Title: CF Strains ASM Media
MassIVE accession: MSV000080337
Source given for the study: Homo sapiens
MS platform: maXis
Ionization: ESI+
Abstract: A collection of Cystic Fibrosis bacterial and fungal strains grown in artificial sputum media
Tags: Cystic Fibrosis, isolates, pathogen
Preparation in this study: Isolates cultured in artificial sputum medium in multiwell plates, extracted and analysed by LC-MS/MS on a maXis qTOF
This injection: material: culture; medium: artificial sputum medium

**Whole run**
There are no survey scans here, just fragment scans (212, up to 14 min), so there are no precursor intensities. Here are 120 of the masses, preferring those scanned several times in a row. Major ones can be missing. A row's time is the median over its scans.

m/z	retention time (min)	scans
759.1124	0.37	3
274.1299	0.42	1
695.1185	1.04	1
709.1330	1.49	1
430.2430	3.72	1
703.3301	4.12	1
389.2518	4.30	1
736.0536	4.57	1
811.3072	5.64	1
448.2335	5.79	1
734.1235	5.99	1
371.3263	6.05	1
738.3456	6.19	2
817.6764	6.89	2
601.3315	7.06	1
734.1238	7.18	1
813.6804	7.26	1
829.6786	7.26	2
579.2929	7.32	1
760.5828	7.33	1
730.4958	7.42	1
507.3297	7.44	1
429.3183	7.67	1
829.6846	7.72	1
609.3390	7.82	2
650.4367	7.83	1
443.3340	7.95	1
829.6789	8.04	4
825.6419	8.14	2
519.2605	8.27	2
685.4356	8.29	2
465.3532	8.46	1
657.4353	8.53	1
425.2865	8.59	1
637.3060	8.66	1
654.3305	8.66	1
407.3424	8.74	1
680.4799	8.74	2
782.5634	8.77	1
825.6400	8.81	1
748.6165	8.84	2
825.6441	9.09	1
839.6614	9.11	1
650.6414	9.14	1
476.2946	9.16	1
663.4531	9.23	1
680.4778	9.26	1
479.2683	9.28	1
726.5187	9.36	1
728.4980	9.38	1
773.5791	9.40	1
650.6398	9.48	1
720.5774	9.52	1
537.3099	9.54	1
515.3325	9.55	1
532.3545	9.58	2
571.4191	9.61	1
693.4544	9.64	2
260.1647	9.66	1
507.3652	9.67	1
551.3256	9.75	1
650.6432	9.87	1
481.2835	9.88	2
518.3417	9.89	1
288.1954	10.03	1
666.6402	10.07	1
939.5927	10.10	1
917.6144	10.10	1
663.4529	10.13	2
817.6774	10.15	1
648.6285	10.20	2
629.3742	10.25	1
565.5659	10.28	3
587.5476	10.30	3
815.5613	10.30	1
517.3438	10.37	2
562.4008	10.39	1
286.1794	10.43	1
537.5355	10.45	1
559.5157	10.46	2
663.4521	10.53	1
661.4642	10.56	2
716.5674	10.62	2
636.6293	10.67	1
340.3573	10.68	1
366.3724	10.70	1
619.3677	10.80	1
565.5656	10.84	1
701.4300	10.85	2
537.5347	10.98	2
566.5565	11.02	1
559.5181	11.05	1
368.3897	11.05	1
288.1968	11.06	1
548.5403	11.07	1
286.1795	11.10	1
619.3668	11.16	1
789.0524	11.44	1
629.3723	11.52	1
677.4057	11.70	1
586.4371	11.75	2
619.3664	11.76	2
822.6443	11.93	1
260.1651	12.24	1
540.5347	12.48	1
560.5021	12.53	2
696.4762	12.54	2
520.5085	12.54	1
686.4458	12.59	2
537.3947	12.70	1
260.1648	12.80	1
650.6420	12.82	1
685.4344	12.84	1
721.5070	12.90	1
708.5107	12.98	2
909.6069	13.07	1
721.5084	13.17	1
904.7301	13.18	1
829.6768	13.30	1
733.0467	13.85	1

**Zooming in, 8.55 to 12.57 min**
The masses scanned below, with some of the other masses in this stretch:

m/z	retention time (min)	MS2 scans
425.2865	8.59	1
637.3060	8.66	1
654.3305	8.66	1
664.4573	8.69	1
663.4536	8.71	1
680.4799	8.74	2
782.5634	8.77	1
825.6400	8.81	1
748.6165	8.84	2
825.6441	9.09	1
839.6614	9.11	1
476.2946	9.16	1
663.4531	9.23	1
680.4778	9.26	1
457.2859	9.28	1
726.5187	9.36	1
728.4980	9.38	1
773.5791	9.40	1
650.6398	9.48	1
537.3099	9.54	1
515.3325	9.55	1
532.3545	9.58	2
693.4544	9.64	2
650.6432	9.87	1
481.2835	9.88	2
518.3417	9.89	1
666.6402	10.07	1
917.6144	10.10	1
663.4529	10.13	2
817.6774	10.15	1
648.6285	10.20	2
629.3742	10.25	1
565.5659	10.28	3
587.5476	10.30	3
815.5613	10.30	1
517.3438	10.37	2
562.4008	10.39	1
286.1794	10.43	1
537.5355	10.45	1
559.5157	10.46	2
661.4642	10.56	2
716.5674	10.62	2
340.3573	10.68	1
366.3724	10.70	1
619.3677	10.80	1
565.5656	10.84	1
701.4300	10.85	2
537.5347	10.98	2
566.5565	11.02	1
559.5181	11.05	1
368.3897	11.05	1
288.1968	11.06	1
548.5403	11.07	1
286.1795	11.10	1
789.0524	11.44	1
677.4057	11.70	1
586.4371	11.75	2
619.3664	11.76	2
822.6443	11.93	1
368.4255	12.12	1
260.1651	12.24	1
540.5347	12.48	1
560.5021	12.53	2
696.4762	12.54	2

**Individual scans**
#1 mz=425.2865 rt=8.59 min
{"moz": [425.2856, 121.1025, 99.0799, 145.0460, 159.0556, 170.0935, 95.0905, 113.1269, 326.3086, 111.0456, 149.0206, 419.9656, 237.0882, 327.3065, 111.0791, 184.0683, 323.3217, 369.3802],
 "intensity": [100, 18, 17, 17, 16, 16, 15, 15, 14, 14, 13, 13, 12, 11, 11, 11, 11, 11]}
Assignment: Best ion formula, uncertain: C22H42NaO6+. Another ion of the same compound would help confirm this.

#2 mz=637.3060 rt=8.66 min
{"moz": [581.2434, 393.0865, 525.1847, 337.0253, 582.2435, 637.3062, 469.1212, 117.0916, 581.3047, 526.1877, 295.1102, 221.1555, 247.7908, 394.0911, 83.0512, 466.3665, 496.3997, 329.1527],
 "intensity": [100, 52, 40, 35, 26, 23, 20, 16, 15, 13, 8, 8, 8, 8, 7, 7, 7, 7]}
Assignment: Best ion formula, uncertain: C33H51O8P2+. (p = 0.58).
Possible structures for C33H50O8P2 [M+H]+ (probability):
  CC(C)(C)c1ccc(OP2(=O)OCC3(CO2)COP(=O)(Oc2ccc(C(C)(C)C)cc2C(C)(C)C)OC3)c(C(C)(C)C)c1 0.47
  none of these 0.53
Annotated peaks:
  637.3062 = precursor
  581.2434 = C29H43O8P2+ (loss of C4H8)
  525.1847 = C25H35O8P2+
  469.1212 = C21H27O8P2+
  393.0865 = C15H23O8P2+
  221.1555 = C14H21O2+
  117.0916 = C6H13O2+

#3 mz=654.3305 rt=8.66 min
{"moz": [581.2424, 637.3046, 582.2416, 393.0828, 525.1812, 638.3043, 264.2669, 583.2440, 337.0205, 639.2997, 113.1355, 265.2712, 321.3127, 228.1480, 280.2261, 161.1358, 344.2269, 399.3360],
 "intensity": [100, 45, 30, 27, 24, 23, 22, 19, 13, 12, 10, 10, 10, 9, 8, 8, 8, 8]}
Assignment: Mass differences fit NH3 to 637.3046.

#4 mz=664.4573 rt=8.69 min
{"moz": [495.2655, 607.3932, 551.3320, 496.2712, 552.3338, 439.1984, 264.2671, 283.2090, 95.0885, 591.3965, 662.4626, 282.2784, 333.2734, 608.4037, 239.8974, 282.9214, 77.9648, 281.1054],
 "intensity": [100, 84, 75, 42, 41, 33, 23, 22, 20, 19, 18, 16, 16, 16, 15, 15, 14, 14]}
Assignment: Ion formula C42H64O4P+; adduct and structure open. What was isolated is the M+1 isotope of that ion.

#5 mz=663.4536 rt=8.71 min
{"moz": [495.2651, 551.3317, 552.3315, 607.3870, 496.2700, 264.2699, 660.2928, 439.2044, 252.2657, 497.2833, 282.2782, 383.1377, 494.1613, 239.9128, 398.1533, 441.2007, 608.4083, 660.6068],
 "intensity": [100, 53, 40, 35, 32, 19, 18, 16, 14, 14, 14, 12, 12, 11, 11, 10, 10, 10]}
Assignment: Tentatively Tris(2,4-di-tert-butylphenyl)phosphate, CC(C)(C)c1ccc(OP(=O)(Oc2ccc(C(C)(C)C)cc2C(C)(C)C)Oc2ccc(C(C)(C)C)cc2C(C)(C)C)c(C(C)(C)C)c1 or a related isomer (C42H63O4P, [M+H]+). (p = 0.57). Class: Organic phosphoric acids and derivatives.
Possible structures for C42H63O4P [M+H]+ (probability):
  Tris(2,4-di-tert-butylphenyl)phosphate, CC(C)(C)c1ccc(OP(=O)(Oc2ccc(C(C)(C)C)cc2C(C)(C)C)Oc2ccc(C(C)(C)C)cc2C(C)(C)C)c(C(C)(C)C)c1 0.43
  tris(2,6-ditert-butylphenyl) phosphate, CC(C)(C)c1cccc(C(C)(C)C)c1OP(=O)(Oc1c(C(C)(C)C)cccc1C(C)(C)C)Oc1c(C(C)(C)C)cccc1C(C)(C)C 0.11
  tris(2,5-ditert-butylphenyl) phosphate, CC(C)(C)c1ccc(C(C)(C)C)c(OP(=O)(Oc2cc(C(C)(C)C)ccc2C(C)(C)C)Oc2cc(C(C)(C)C)ccc2C(C)(C)C)c1 0.04
  tris(2,3-ditert-butylphenyl) phosphate, CC(C)(C)c1cccc(OP(=O)(Oc2cccc(C(C)(C)C)c2C(C)(C)C)Oc2cccc(C(C)(C)C)c2C(C)(C)C)c1C(C)(C)C 0.03
  none of these 0.39
Annotated peaks:
  607.3870 = C38H56O4P+ (loss of C4H8)
  551.3317 = C34H48O4P+
  497.2833 = C30H42O4P+
  495.2651 = C30H40O4P+
  439.2044 = C26H32O4P+
  383.1377 = C22H24O4P+

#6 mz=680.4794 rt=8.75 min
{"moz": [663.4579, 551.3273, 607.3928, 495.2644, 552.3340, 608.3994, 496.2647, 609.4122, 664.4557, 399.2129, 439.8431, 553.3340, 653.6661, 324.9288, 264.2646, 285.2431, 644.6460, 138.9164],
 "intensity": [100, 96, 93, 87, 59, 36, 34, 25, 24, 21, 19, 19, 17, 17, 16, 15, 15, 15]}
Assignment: Comes out with scan 5, and together they fit one molecule, C42H63O4P, as [M+H]+ there and [M+NH4]+ here. The ion is then C42H67NO4P+.
Annotated peaks:
  663.4579 = C42H64O4P+ (loss of NH3)
  607.3928 = C38H56O4P+ (loss of C4H11N)
  551.3273 = C34H48O4P+
  496.2647 = C29H39NO4P+
  495.2644 = C30H40O4P+

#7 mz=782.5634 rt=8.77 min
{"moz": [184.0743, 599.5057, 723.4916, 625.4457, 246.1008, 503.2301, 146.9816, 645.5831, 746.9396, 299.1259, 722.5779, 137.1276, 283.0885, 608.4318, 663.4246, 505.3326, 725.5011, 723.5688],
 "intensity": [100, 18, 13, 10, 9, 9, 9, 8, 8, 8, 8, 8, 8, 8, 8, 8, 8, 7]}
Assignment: Best ion formula, uncertain: C44H81NO8P+. A better scan would help confirm this. (p = 0.81).
Annotated peaks:
  723.5688 = C43H80O6P+ (loss of CHNO2)
  723.4916 = C41H72O8P+ (loss of C3H9N)
  645.5831 = C42H77O4+
  608.4318 = C31H63NO8P+
  599.5057 = C39H67O4+

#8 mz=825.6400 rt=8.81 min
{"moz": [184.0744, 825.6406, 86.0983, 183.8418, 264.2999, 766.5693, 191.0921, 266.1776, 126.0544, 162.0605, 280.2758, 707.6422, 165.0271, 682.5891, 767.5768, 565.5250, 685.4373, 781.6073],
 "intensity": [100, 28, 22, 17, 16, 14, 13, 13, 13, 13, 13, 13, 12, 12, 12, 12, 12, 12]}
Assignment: Best ion formula, uncertain: C45H91N2NaO7P+. Another ion of the same compound would help confirm this. (p = 0.59).
Annotated peaks:
  825.6406 = precursor
  781.6073 = C44H87NaO7P+ (loss of CH4N2)
  766.5693 = C42H82NNaO7P+ (loss of C3H9N)
  126.0544 = C6H8NO2+

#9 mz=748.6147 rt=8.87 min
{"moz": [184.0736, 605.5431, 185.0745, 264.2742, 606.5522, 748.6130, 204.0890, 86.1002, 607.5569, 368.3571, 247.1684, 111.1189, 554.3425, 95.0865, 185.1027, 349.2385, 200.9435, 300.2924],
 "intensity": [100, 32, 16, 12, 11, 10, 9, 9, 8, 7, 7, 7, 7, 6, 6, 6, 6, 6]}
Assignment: Best ion formula, uncertain: C42H87NO7P+. A better scan would help confirm this. (p = 0.73).
Annotated peaks:
  748.6130 = precursor
  349.2385 = C21H33O4+
  300.2924 = C18H38NO2+
  247.1684 = C16H23O2+
  184.0736 = C5H15NO4P+
  95.0865 = C7H11+

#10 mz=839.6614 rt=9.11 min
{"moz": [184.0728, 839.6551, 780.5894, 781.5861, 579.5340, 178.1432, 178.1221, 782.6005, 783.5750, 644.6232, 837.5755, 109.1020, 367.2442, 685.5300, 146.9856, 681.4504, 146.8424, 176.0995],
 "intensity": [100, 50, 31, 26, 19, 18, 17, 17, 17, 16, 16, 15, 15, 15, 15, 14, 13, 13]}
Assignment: A weak lead: PC O-40:5, C48H88NO7P, [M+NH4]+. A better scan would help confirm this. (p = 0.56).
Annotated peaks:
  839.6551 = precursor
  782.6005 = C45H85NO7P+ (loss of C3H7N)
  781.5861 = C44H82N2O7P+ (loss of C4H10)
  780.5894 = C45H83NO7P+ (loss of C3H9N)
  685.5300 = C38H74N2O6P+
  184.0728 = C5H15NO4P+
  178.1432 = C8H20NO3+
  178.1221 = C11H16NO+
  146.9856 = C4H4O4P+
  109.1020 = C8H13+

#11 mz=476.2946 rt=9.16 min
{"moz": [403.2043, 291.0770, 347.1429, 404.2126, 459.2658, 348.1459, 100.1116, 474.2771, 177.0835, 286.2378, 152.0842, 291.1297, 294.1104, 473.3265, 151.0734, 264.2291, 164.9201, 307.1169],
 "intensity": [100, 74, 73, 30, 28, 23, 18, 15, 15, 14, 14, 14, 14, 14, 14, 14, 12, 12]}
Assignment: Mass differences fit NH3 to 459.2658. Fragments with one fitting formula: 100.1116 C6H14N+.

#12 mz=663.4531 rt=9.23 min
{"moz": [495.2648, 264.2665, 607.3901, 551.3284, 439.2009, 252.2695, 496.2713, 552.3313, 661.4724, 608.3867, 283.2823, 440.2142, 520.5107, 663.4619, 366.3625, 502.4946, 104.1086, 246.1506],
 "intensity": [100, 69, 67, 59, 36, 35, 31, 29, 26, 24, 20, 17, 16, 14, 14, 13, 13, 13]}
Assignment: Tentatively Tris(2,4-di-tert-butylphenyl)phosphate, CC(C)(C)c1ccc(OP(=O)(Oc2ccc(C(C)(C)C)cc2C(C)(C)C)Oc2ccc(C(C)(C)C)cc2C(C)(C)C)c(C(C)(C)C)c1 or a related isomer (C42H63O4P, [M+H]+).

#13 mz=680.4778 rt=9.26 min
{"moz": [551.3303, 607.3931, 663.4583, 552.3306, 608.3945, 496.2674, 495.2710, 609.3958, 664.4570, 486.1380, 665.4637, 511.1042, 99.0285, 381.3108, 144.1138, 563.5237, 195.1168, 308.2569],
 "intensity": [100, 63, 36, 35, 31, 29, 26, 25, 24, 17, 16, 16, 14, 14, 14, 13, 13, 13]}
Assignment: Appears at about the same time as scan 12, and together they fit one molecule, C42H63O4P, as [M+H]+ there and [M+NH4]+ here. That would make the ion C42H67NO4P+.
Annotated peaks:
  663.4583 = C42H64O4P+ (loss of NH3)
  607.3931 = C38H56O4P+ (loss of C4H11N)
  563.5237 = C40H67O+
  551.3303 = C34H48O4P+
  381.3108 = C20H46O4P+
  195.1168 = C15H15+

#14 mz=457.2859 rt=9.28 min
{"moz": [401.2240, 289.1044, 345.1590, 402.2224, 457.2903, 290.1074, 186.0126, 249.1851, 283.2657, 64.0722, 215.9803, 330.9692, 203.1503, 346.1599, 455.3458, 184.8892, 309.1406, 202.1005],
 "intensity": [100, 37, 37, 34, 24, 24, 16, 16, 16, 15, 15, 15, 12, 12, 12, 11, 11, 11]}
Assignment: Mass differences fit C4H8 to 401.2240.

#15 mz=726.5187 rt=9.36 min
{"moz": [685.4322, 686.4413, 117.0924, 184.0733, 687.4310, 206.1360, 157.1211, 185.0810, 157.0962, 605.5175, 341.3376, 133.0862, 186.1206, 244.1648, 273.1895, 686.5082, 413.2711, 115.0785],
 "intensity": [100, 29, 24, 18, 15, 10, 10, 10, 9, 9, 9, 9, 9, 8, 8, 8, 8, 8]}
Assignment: Best ion formula, uncertain: C39H78KNO6P+. Another ion of the same compound would help confirm this. Much of the strong signal is not assigned to this ion.

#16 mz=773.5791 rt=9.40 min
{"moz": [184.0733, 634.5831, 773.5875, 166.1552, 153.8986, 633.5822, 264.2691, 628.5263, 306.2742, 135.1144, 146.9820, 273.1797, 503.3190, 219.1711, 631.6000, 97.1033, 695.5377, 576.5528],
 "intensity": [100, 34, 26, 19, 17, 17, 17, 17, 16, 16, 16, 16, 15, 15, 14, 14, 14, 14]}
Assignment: A weak lead: PC 34:3, C42H78NO8P, [M+NH4]+. (p = 0.57).
Annotated peaks:
  773.5875 = precursor
  631.6000 = C37H79N2O5+
  273.1797 = C13H25N2O4+
  264.2691 = C18H34N+
  219.1711 = C10H23N2O3+
  184.0733 = C5H15NO4P+

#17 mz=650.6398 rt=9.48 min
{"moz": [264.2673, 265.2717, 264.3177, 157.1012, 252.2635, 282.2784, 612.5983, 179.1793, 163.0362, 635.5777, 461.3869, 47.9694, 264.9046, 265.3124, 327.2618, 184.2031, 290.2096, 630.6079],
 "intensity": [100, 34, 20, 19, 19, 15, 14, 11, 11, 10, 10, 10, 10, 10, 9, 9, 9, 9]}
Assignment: Best ion formula, uncertain: C42H84NO3+. A better scan would help confirm this. (p = 0.82).
Annotated peaks:
  282.2784 = C18H36NO+
  264.2673 = C18H34N+
  179.1793 = C13H23+
  157.1012 = C12H13+

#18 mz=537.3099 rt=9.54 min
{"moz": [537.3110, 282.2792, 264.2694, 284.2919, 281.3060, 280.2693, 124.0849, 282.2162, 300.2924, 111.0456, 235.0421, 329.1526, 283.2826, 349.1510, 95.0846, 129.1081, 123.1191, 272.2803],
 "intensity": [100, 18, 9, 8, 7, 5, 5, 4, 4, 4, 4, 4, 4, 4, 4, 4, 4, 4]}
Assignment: Best ion formula, uncertain: C31H47NaO4P+. Another ion of the same compound would help confirm this.

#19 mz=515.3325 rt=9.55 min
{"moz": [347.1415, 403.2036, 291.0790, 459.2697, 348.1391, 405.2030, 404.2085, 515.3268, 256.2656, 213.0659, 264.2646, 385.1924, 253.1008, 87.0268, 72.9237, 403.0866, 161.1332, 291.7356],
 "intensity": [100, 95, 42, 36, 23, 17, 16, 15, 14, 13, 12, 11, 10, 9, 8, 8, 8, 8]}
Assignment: Likely formula C31H47O4P ([M+H]+, ion C31H48O4P+). (p = 0.81).
Possible structures for C31H47O4P [M+H]+ (probability):
  CC(=O)CP(=O)(Oc1ccc(C(C)(C)C)cc1C(C)(C)C)Oc1ccc(C(C)(C)C)cc1C(C)(C)C (in silico) 0.06
  CC(C)(C)c1cc2c(c(C(C)(C)C)c1)OP(=O)(O)Oc1c(cc(C(C)(C)C)cc1C(C)(C)C)CCC2 0.06
  none of these 0.88
Annotated peaks:
  515.3268 = precursor
  459.2697 = C27H40O4P+ (loss of C4H8)
  403.2036 = C23H32O4P+
  385.1924 = C23H30O3P+
  347.1415 = C19H24O4P+
  291.0790 = C15H16O4P+
  213.0659 = C10H14O3P+
  161.1332 = C12H17+

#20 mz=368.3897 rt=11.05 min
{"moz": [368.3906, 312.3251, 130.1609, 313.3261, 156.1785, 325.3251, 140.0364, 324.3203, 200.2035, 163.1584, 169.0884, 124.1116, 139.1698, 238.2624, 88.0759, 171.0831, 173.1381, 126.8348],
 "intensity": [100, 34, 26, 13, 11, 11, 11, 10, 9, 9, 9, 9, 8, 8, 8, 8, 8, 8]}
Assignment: Best ion formula, uncertain: C24H50NO+. A better scan would help confirm this.

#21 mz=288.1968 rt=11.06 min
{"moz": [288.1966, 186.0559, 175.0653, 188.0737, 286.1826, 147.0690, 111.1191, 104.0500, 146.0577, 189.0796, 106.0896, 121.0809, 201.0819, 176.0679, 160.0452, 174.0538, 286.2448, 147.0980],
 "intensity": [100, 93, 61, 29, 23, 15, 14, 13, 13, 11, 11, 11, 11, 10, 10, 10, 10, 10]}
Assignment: Ion formula C18H26NO2+; adduct and structure open. Much of the strong signal is not assigned to this ion.

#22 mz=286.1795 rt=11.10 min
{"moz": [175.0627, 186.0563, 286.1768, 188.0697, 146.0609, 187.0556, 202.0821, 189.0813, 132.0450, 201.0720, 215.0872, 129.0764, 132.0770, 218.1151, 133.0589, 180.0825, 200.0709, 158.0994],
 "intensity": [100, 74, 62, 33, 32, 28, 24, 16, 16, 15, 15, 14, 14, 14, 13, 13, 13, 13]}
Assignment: Candidate ion formulas, none certain: C18H24NO2+, score 0.70. If right, neutral C18H23NO2, [M+H]+. If C18H24NO2+: fragment formulas: 200.0709 C12H10NO2+, 188.0697 C11H10NO2+, 186.0563 C11H8NO2+, 146.0609 C9H8NO+, 132.0450 C8H6NO+. Mass differences fit C5H8 to 218.1151.

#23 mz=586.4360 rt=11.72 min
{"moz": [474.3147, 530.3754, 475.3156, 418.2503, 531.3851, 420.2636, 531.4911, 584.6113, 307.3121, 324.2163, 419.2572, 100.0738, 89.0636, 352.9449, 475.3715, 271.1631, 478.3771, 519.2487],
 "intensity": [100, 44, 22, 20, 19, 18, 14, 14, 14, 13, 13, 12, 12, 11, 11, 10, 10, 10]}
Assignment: Best ion formula, uncertain: C38H56N3O2+. A better scan would help confirm this. (p = 0.88).
Annotated peaks:
  530.3754 = C34H48N3O2+ (loss of C4H8)
  478.3771 = C31H48N3O+
  475.3715 = C32H47N2O+
  474.3147 = C30H40N3O2+
  420.2636 = C26H34N3O2+
  418.2503 = C26H32N3O2+
  307.3121 = C20H39N2+

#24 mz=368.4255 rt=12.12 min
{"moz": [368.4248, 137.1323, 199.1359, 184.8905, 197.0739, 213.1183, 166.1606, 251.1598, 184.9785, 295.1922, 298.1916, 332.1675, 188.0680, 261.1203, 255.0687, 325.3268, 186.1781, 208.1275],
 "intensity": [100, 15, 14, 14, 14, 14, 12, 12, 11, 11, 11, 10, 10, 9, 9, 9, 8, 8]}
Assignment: Best ion formula, uncertain: C25H54N+.

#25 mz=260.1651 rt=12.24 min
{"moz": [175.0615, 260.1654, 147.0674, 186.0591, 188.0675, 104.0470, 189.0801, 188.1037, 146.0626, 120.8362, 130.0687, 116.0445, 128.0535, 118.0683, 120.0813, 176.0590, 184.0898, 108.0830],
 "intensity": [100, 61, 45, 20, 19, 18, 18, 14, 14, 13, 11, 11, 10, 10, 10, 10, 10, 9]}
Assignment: [M+H]+ of C16H21NO2; best candidate, uncertain: 2-heptyl-3-hydroxy-4(1H)-Quinolone, CCCCCCCc1nc2ccccc2c(O)c1O. (p = 0.63). Class: Quinolines and derivatives.
Possible structures for C16H21NO2 [M+H]+ (probability):
  2-heptyl-3-hydroxy-4(1H)-Quinolone, CCCCCCCc1nc2ccccc2c(O)c1O 0.63
  none of these 0.37
Annotated peaks:
  260.1654 = precursor
  120.0813 = C8H10N+

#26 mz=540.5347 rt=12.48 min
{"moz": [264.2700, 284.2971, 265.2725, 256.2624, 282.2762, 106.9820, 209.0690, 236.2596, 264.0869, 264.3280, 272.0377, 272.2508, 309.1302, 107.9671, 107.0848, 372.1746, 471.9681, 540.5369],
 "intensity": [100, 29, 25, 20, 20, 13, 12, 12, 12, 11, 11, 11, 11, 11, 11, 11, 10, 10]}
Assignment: Best ion formula, uncertain: C34H70NO3+. (p = 0.59).
Annotated peaks:
  540.5369 = precursor
  284.2971 = C18H38NO+
  264.2700 = C18H34N+
  256.2624 = C16H34NO+
  107.0848 = C8H11+

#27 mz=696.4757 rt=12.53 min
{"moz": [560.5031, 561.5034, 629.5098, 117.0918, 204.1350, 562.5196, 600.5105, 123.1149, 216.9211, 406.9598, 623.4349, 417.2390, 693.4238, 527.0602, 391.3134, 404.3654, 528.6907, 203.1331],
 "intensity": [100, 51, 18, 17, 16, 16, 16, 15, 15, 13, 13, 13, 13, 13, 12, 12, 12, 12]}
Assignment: Fragments with one fitting formula: 117.0918 C6H13O2+.

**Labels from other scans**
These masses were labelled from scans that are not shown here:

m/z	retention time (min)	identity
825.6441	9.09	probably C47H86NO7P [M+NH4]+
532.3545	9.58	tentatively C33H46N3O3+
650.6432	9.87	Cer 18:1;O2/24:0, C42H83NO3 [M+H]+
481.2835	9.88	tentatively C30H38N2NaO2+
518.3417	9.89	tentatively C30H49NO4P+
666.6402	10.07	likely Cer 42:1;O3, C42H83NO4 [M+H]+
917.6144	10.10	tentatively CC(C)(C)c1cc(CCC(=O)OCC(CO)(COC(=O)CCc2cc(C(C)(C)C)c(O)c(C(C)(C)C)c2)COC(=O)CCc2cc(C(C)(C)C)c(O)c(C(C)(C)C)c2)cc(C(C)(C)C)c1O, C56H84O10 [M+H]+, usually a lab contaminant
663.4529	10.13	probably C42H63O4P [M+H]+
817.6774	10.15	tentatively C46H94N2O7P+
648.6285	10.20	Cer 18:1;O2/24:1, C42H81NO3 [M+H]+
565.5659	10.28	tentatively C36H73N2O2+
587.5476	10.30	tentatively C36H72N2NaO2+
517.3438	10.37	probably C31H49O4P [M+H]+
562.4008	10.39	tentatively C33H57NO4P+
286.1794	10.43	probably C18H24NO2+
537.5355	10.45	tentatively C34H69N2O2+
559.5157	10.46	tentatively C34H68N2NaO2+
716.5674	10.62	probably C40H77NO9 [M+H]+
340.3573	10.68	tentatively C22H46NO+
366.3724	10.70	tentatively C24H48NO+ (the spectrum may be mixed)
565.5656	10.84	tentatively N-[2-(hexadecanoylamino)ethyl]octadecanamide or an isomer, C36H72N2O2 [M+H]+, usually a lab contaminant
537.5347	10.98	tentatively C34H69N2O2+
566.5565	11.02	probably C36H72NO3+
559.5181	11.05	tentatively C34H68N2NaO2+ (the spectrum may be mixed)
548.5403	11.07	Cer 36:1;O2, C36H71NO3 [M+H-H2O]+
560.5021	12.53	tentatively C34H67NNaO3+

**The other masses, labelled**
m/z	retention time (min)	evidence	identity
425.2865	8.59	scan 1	tentatively C22H42NaO6+
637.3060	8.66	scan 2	tentatively C33H51O8P2+
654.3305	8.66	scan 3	not assigned
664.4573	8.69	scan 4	perhaps an isotope peak of C42H64O4P+
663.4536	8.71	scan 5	tentatively Tris(2,4-di-tert-butylphenyl)phosphate or an isomer, C42H63O4P [M+H]+, usually a lab contaminant
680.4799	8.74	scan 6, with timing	probably [M+NH4]+ of the molecule that gives 663.4536 (tentatively Tris(2,4-di-tert-butylphenyl)phosphate or an isomer), usually a lab contaminant
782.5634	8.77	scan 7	tentatively C44H81NO8P+
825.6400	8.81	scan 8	tentatively C45H91N2NaO7P+
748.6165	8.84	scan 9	tentatively C42H87NO7P+
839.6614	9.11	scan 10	tentatively PC O-40:5, C48H88NO7P [M+NH4]+
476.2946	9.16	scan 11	not assigned
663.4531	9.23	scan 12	tentatively Tris(2,4-di-tert-butylphenyl)phosphate or an isomer, C42H63O4P [M+H]+, usually a lab contaminant
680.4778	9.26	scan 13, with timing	probably [M+NH4]+ of the molecule that gives 663.4531 (tentatively Tris(2,4-di-tert-butylphenyl)phosphate or an isomer), usually a lab contaminant
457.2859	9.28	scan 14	not assigned
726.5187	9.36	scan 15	tentatively C39H78KNO6P+ (the spectrum may be mixed)
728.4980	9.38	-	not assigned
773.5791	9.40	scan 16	tentatively PC 34:3, C42H78NO8P [M+NH4]+
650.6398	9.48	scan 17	tentatively C42H84NO3+
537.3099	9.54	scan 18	tentatively C31H47NaO4P+
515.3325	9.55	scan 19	probably C31H47O4P [M+H]+
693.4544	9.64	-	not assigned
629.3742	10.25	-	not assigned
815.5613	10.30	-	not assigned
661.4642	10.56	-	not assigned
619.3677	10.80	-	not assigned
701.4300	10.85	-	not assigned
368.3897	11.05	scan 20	tentatively C24H50NO+
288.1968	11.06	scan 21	probably C18H26NO2+ (the spectrum may be mixed)
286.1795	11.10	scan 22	not assigned
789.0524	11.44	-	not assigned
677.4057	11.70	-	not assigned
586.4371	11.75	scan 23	tentatively C38H56N3O2+
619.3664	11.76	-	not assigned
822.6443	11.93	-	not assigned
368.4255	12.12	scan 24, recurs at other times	tentatively C25H54N+ (perhaps background, or a peak's tail)
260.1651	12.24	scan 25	tentatively 2-heptyl-3-hydroxy-4(1H)-Quinolone, C16H21NO2 [M+H]+
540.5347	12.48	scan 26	tentatively C34H70NO3+
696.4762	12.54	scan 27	not assigned

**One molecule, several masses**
- At 8.71 min, 2 masses probably come from one molecule, tentatively Tris(2,4-di-tert-butylphenyl)phosphate or an isomer (C42H63O4P), usually a lab contaminant: 663.4536 [M+H]+ and 680.4799 [M+NH4]+.
- At 9.23 min, 2 masses probably come from one molecule, tentatively Tris(2,4-di-tert-butylphenyl)phosphate or an isomer (C42H63O4P), usually a lab contaminant: 663.4531 [M+H]+ and 680.4778 [M+NH4]+.